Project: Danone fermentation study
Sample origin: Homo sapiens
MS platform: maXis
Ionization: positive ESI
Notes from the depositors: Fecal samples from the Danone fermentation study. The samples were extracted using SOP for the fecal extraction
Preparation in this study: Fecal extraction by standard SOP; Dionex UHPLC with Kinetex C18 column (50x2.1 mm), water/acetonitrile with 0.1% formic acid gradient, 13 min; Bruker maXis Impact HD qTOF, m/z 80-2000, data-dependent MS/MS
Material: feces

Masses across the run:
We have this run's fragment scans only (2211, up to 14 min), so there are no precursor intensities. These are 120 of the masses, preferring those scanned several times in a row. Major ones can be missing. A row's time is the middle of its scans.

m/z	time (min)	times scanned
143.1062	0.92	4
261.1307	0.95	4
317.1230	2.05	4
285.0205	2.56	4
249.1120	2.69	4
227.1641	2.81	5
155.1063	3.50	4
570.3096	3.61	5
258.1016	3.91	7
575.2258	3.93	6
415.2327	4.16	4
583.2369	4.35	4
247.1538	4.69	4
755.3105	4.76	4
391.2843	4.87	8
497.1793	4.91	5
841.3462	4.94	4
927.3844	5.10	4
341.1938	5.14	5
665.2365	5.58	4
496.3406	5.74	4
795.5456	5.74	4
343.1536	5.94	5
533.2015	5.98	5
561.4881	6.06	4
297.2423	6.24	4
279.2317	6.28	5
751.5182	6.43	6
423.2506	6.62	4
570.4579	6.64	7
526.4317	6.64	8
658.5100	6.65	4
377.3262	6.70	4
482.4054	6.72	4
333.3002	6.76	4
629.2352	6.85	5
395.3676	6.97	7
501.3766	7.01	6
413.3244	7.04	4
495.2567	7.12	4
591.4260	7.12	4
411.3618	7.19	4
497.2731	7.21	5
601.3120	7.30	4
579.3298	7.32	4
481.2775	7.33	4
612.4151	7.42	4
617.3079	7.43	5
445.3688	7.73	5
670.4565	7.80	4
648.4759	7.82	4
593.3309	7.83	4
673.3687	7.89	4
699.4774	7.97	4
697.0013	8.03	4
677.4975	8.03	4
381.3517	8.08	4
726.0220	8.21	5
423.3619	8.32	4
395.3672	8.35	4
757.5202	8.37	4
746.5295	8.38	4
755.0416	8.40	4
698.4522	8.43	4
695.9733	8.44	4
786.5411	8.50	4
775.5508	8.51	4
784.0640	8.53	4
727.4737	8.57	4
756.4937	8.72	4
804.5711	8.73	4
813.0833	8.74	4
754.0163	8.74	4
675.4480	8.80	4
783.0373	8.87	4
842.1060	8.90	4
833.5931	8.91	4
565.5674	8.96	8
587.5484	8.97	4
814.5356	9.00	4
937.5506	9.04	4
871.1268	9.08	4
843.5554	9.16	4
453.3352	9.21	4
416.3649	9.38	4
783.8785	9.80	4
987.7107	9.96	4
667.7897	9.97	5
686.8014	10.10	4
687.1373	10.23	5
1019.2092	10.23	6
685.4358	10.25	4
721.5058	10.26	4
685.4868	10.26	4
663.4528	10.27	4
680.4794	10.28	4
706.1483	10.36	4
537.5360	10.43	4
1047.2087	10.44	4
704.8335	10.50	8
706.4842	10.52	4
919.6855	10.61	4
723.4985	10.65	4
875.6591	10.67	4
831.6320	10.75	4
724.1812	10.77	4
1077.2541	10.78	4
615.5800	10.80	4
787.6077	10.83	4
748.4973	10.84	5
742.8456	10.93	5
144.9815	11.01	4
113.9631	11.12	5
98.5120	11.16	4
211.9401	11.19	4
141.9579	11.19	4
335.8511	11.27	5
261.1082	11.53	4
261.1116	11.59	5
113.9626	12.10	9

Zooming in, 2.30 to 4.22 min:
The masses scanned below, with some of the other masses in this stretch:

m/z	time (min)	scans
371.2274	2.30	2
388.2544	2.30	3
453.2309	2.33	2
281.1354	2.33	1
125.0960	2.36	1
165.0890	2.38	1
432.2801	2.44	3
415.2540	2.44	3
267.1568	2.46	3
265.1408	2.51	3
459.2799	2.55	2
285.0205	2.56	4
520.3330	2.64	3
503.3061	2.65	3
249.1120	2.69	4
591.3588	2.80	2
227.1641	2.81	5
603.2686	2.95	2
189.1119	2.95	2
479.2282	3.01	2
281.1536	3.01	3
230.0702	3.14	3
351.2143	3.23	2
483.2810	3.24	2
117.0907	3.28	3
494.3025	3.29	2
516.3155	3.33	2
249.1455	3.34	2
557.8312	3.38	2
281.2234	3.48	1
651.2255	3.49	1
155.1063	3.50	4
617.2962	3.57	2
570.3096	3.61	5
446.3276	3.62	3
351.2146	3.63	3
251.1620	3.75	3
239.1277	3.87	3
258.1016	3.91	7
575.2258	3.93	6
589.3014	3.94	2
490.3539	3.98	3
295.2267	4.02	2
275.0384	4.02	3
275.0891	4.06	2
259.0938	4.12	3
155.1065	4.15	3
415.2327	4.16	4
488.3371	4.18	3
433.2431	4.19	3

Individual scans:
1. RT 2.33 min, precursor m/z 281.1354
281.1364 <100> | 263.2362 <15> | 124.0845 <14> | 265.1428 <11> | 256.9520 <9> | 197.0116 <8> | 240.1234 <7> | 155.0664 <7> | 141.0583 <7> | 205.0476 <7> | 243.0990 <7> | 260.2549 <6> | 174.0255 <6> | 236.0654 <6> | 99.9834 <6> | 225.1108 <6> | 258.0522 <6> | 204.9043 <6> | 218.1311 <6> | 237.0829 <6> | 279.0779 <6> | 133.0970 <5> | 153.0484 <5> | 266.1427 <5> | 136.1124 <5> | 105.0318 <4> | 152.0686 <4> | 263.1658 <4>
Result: Small ions: 133.0970 C5H13N2O2+.

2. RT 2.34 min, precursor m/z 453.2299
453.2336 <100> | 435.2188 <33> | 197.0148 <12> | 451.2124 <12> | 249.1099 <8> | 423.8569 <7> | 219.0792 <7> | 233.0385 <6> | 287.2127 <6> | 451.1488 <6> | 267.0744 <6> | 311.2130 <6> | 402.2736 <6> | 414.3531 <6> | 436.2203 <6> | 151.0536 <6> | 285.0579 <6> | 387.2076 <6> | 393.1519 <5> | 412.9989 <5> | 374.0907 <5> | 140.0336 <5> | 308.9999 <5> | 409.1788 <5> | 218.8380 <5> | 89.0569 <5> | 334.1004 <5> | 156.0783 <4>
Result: Losses from the precursor: H2O to 435.2188. Small ions: 140.0336 C6H6NO3+. Ranked ion formulas (unconfirmed): C25H30FN4O3+ 0.20.

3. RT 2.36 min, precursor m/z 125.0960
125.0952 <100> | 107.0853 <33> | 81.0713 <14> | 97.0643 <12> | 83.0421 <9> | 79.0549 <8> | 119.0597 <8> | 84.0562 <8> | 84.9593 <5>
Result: Losses from the precursor: H2O to 107.0853, C2H4 to 97.0643, C2H6O to 79.0549. Likely formula C8H12O ([M+H]+, ion C8H13O+).

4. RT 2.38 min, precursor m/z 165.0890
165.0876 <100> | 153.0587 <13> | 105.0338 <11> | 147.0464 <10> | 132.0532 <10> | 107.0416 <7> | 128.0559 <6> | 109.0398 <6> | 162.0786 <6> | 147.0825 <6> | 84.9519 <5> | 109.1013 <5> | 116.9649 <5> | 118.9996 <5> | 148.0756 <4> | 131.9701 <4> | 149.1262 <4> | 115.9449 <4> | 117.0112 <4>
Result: Ion formula C8H14NaO2+; adduct and structure open. This scan alone may not settle the call.

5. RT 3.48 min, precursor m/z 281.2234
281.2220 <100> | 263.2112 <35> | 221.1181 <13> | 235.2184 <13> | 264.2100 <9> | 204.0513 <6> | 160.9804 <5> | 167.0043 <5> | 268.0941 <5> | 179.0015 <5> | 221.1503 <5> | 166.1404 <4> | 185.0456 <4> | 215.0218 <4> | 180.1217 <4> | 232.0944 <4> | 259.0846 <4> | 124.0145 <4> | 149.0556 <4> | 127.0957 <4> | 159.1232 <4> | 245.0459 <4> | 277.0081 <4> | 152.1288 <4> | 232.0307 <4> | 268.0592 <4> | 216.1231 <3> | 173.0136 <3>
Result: Losses from the precursor: CH2O2 to 235.2184. Ion formula C16H29N2O2+; adduct and structure open. This scan alone may not settle the call.

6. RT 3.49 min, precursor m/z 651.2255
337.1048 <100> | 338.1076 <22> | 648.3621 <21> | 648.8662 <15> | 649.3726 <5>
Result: Ranked ion formulas (unconfirmed): C29H40NaO15+ 0.53. Top candidate: [M+Na]+ of C29H40O15.

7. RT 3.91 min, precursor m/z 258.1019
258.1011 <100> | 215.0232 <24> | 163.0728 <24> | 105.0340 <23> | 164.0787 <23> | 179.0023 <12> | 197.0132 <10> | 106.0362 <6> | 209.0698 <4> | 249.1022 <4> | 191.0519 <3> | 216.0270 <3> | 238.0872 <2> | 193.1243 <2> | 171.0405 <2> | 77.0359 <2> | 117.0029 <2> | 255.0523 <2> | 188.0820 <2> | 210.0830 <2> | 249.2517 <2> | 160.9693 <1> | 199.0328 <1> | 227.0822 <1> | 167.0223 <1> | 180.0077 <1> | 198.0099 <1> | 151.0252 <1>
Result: Likely calcium adduct ion: CaC10H20NO4+.

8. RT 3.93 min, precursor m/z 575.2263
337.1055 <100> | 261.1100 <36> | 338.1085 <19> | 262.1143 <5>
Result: Ion formula probably C31H36NaO9+.

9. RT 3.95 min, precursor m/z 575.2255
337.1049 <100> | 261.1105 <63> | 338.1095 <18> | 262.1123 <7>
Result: Ion formula probably C31H36NaO9+.

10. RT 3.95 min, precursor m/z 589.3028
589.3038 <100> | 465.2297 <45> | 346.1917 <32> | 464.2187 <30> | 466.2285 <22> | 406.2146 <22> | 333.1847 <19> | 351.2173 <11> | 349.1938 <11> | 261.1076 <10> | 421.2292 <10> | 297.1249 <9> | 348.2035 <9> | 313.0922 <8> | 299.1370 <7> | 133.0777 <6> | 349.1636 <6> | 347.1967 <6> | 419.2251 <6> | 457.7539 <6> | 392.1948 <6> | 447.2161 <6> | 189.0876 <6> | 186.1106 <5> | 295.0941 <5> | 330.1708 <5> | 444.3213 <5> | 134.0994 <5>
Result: Ion formula probably C33H41N4O6+. This scan alone may not settle the call.

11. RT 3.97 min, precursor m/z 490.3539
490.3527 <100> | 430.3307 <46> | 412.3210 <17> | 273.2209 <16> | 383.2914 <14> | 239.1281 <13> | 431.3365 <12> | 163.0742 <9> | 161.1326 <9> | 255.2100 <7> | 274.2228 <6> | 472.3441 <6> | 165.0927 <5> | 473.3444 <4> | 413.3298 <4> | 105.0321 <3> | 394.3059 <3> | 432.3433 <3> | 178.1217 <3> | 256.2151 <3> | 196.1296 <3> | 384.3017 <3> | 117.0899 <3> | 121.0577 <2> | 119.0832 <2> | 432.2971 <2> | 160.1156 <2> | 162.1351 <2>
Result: Losses from the precursor: H2O to 472.3441, C2H4O2 to 430.3307. Ion formula C29H48NO5+; adduct and structure open. This scan alone may not settle the call.

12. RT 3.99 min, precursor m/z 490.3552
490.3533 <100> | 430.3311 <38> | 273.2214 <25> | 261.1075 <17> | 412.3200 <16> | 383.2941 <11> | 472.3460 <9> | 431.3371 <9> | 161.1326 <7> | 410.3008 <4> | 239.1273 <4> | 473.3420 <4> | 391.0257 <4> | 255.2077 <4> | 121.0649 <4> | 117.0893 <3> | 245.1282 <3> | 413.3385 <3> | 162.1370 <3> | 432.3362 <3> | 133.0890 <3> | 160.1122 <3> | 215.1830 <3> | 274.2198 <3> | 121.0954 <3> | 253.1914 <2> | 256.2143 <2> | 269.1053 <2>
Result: Losses from the precursor: H2O to 472.3460. Ion formula probably C29H48NO5+. This scan alone may not settle the call.

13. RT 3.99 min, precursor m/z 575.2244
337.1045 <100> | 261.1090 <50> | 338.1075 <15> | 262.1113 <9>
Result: Ion formula probably C31H36NaO9+.

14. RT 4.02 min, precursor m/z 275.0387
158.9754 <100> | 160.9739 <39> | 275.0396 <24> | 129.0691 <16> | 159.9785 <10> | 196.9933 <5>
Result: Ion formula probably C16H13Cl2+.

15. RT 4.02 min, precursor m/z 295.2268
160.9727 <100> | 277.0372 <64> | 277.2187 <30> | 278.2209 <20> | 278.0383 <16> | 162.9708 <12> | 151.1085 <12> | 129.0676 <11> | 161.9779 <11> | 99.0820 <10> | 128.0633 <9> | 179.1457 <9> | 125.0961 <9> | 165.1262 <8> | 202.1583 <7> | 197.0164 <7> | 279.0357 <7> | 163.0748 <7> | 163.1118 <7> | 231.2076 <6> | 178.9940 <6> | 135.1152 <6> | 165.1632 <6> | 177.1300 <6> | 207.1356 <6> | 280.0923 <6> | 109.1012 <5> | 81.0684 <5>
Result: Likely formula C18H30O3 ([M+H]+, ion C18H31O3+). Some main peaks are unassigned, so the spectrum may be mixed.

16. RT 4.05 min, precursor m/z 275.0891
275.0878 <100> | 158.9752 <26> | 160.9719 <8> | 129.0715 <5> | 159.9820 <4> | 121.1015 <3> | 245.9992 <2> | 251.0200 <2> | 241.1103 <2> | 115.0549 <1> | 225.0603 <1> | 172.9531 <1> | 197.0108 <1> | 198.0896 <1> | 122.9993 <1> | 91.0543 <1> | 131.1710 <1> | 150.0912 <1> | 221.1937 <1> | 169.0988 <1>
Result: Small ions: 121.1015 C9H13+, 115.0549 C9H7+.

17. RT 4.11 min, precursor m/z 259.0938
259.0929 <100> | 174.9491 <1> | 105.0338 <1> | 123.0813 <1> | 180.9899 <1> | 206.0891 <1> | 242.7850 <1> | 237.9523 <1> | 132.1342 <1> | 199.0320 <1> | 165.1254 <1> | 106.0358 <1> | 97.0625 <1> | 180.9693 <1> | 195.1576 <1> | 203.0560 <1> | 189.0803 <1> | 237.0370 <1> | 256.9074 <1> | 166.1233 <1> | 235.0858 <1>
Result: Ion formula probably C13H16NaO4+. This scan alone may not settle the call.

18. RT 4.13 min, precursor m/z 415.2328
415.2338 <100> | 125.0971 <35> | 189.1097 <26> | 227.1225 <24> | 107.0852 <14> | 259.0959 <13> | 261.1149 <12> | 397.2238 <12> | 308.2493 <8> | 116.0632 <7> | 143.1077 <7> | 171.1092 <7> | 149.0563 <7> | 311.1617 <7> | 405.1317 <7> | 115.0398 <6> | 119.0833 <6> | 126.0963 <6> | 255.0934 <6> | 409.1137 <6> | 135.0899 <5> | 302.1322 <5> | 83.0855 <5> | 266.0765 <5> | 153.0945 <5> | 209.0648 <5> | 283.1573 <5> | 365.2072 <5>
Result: Ion formula probably C21H35O8+. This scan alone may not settle the call.

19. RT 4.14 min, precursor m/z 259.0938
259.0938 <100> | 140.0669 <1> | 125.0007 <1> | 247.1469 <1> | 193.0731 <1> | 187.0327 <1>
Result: Ion formula probably C13H16NaO4+. This scan alone may not settle the call.

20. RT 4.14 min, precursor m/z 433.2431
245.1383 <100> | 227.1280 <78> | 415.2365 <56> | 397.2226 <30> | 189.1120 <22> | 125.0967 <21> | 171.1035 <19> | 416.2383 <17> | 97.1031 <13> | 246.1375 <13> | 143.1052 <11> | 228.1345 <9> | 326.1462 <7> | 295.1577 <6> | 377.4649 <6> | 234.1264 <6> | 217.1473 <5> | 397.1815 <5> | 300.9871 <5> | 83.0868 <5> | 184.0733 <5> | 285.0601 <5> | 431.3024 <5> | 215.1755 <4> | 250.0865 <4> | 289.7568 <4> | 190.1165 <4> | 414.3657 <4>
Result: Losses from the precursor: 2 H2O to 397.2226. Ion formula probably C21H37O9+.

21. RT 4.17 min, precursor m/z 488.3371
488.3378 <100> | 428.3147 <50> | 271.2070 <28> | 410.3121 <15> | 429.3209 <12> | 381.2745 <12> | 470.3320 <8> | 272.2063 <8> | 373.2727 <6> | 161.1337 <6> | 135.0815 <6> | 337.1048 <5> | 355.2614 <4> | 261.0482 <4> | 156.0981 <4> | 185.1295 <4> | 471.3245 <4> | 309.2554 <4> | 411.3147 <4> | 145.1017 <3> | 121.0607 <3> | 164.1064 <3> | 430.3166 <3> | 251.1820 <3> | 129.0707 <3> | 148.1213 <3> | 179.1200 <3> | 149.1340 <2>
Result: Losses from the precursor: C2H4O2 to 428.3147. Ion formula C29H46NO5+; adduct and structure open. This scan alone may not settle the call.

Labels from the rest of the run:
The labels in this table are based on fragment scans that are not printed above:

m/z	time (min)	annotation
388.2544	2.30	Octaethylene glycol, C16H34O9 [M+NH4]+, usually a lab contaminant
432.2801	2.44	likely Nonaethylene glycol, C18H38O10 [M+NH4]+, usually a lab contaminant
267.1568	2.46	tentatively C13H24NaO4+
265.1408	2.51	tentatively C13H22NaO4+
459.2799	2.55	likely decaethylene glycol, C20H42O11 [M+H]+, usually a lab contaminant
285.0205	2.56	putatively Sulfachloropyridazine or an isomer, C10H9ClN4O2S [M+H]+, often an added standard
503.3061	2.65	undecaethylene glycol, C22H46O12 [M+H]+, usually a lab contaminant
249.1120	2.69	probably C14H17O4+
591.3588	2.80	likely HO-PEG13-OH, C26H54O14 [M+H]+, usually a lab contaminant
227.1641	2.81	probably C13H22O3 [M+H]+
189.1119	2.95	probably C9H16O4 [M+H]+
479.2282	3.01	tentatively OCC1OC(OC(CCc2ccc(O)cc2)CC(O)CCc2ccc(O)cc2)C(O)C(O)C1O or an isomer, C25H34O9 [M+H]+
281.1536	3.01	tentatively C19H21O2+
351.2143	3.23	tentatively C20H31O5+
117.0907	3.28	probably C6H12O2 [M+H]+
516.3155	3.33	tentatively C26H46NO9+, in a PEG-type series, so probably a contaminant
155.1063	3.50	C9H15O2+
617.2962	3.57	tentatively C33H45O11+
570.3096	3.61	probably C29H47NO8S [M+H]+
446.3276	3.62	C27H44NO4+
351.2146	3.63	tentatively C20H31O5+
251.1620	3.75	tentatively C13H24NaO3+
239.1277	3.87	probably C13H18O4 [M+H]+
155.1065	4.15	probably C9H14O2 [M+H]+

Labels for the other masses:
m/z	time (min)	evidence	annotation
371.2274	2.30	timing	probably [M+H]+ of the molecule that gives 388.2544 (Octaethylene glycol), usually a lab contaminant
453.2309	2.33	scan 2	unknown
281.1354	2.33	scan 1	unknown
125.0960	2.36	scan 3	probably C8H12O [M+H]+
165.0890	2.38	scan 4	probably C8H14NaO2+
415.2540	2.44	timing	probably [M+H]+ of the molecule that gives 432.2801 (likely Nonaethylene glycol), usually a lab contaminant
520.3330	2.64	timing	probably [M+NH4]+ of the molecule that gives 503.3061 (undecaethylene glycol), usually a lab contaminant
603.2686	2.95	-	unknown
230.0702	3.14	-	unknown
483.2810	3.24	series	likely a PEG-type polymer or detergent, one of a series with steps of C2H4O
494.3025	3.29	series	likely a PEG-type polymer or detergent, one of a series with steps of C2H4O
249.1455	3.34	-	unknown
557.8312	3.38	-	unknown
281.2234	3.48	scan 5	probably C16H29N2O2+
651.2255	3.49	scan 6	unknown
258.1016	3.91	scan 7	probably a calcium adduct ion
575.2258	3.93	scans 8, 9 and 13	tentatively C31H36NaO9+
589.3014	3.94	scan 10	tentatively C33H41N4O6+
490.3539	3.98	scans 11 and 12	probably C29H48NO5+
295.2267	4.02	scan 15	probably C18H30O3 [M+H]+ (the spectrum may be mixed)
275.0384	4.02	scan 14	tentatively C16H13Cl2+
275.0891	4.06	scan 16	unknown
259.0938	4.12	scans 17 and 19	tentatively C13H16NaO4+
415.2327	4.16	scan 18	tentatively C21H35O8+
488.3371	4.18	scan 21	probably C29H46NO5+
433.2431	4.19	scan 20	tentatively C21H37O9+

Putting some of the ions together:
- At 2.30 min, 2 masses probably come from one molecule, Octaethylene glycol (C16H34O9), usually a lab contaminant: 388.2544 [M+NH4]+ and 371.2274 [M+H]+.
- At 2.44 min, 2 masses probably come from one molecule, likely Nonaethylene glycol (C18H38O10), usually a lab contaminant: 432.2801 [M+NH4]+ and 415.2540 [M+H]+.
- At 2.65 min, 2 masses probably come from one molecule, undecaethylene glycol (C22H46O12), usually a lab contaminant: 503.3061 [M+H]+ and 520.3330 [M+NH4]+.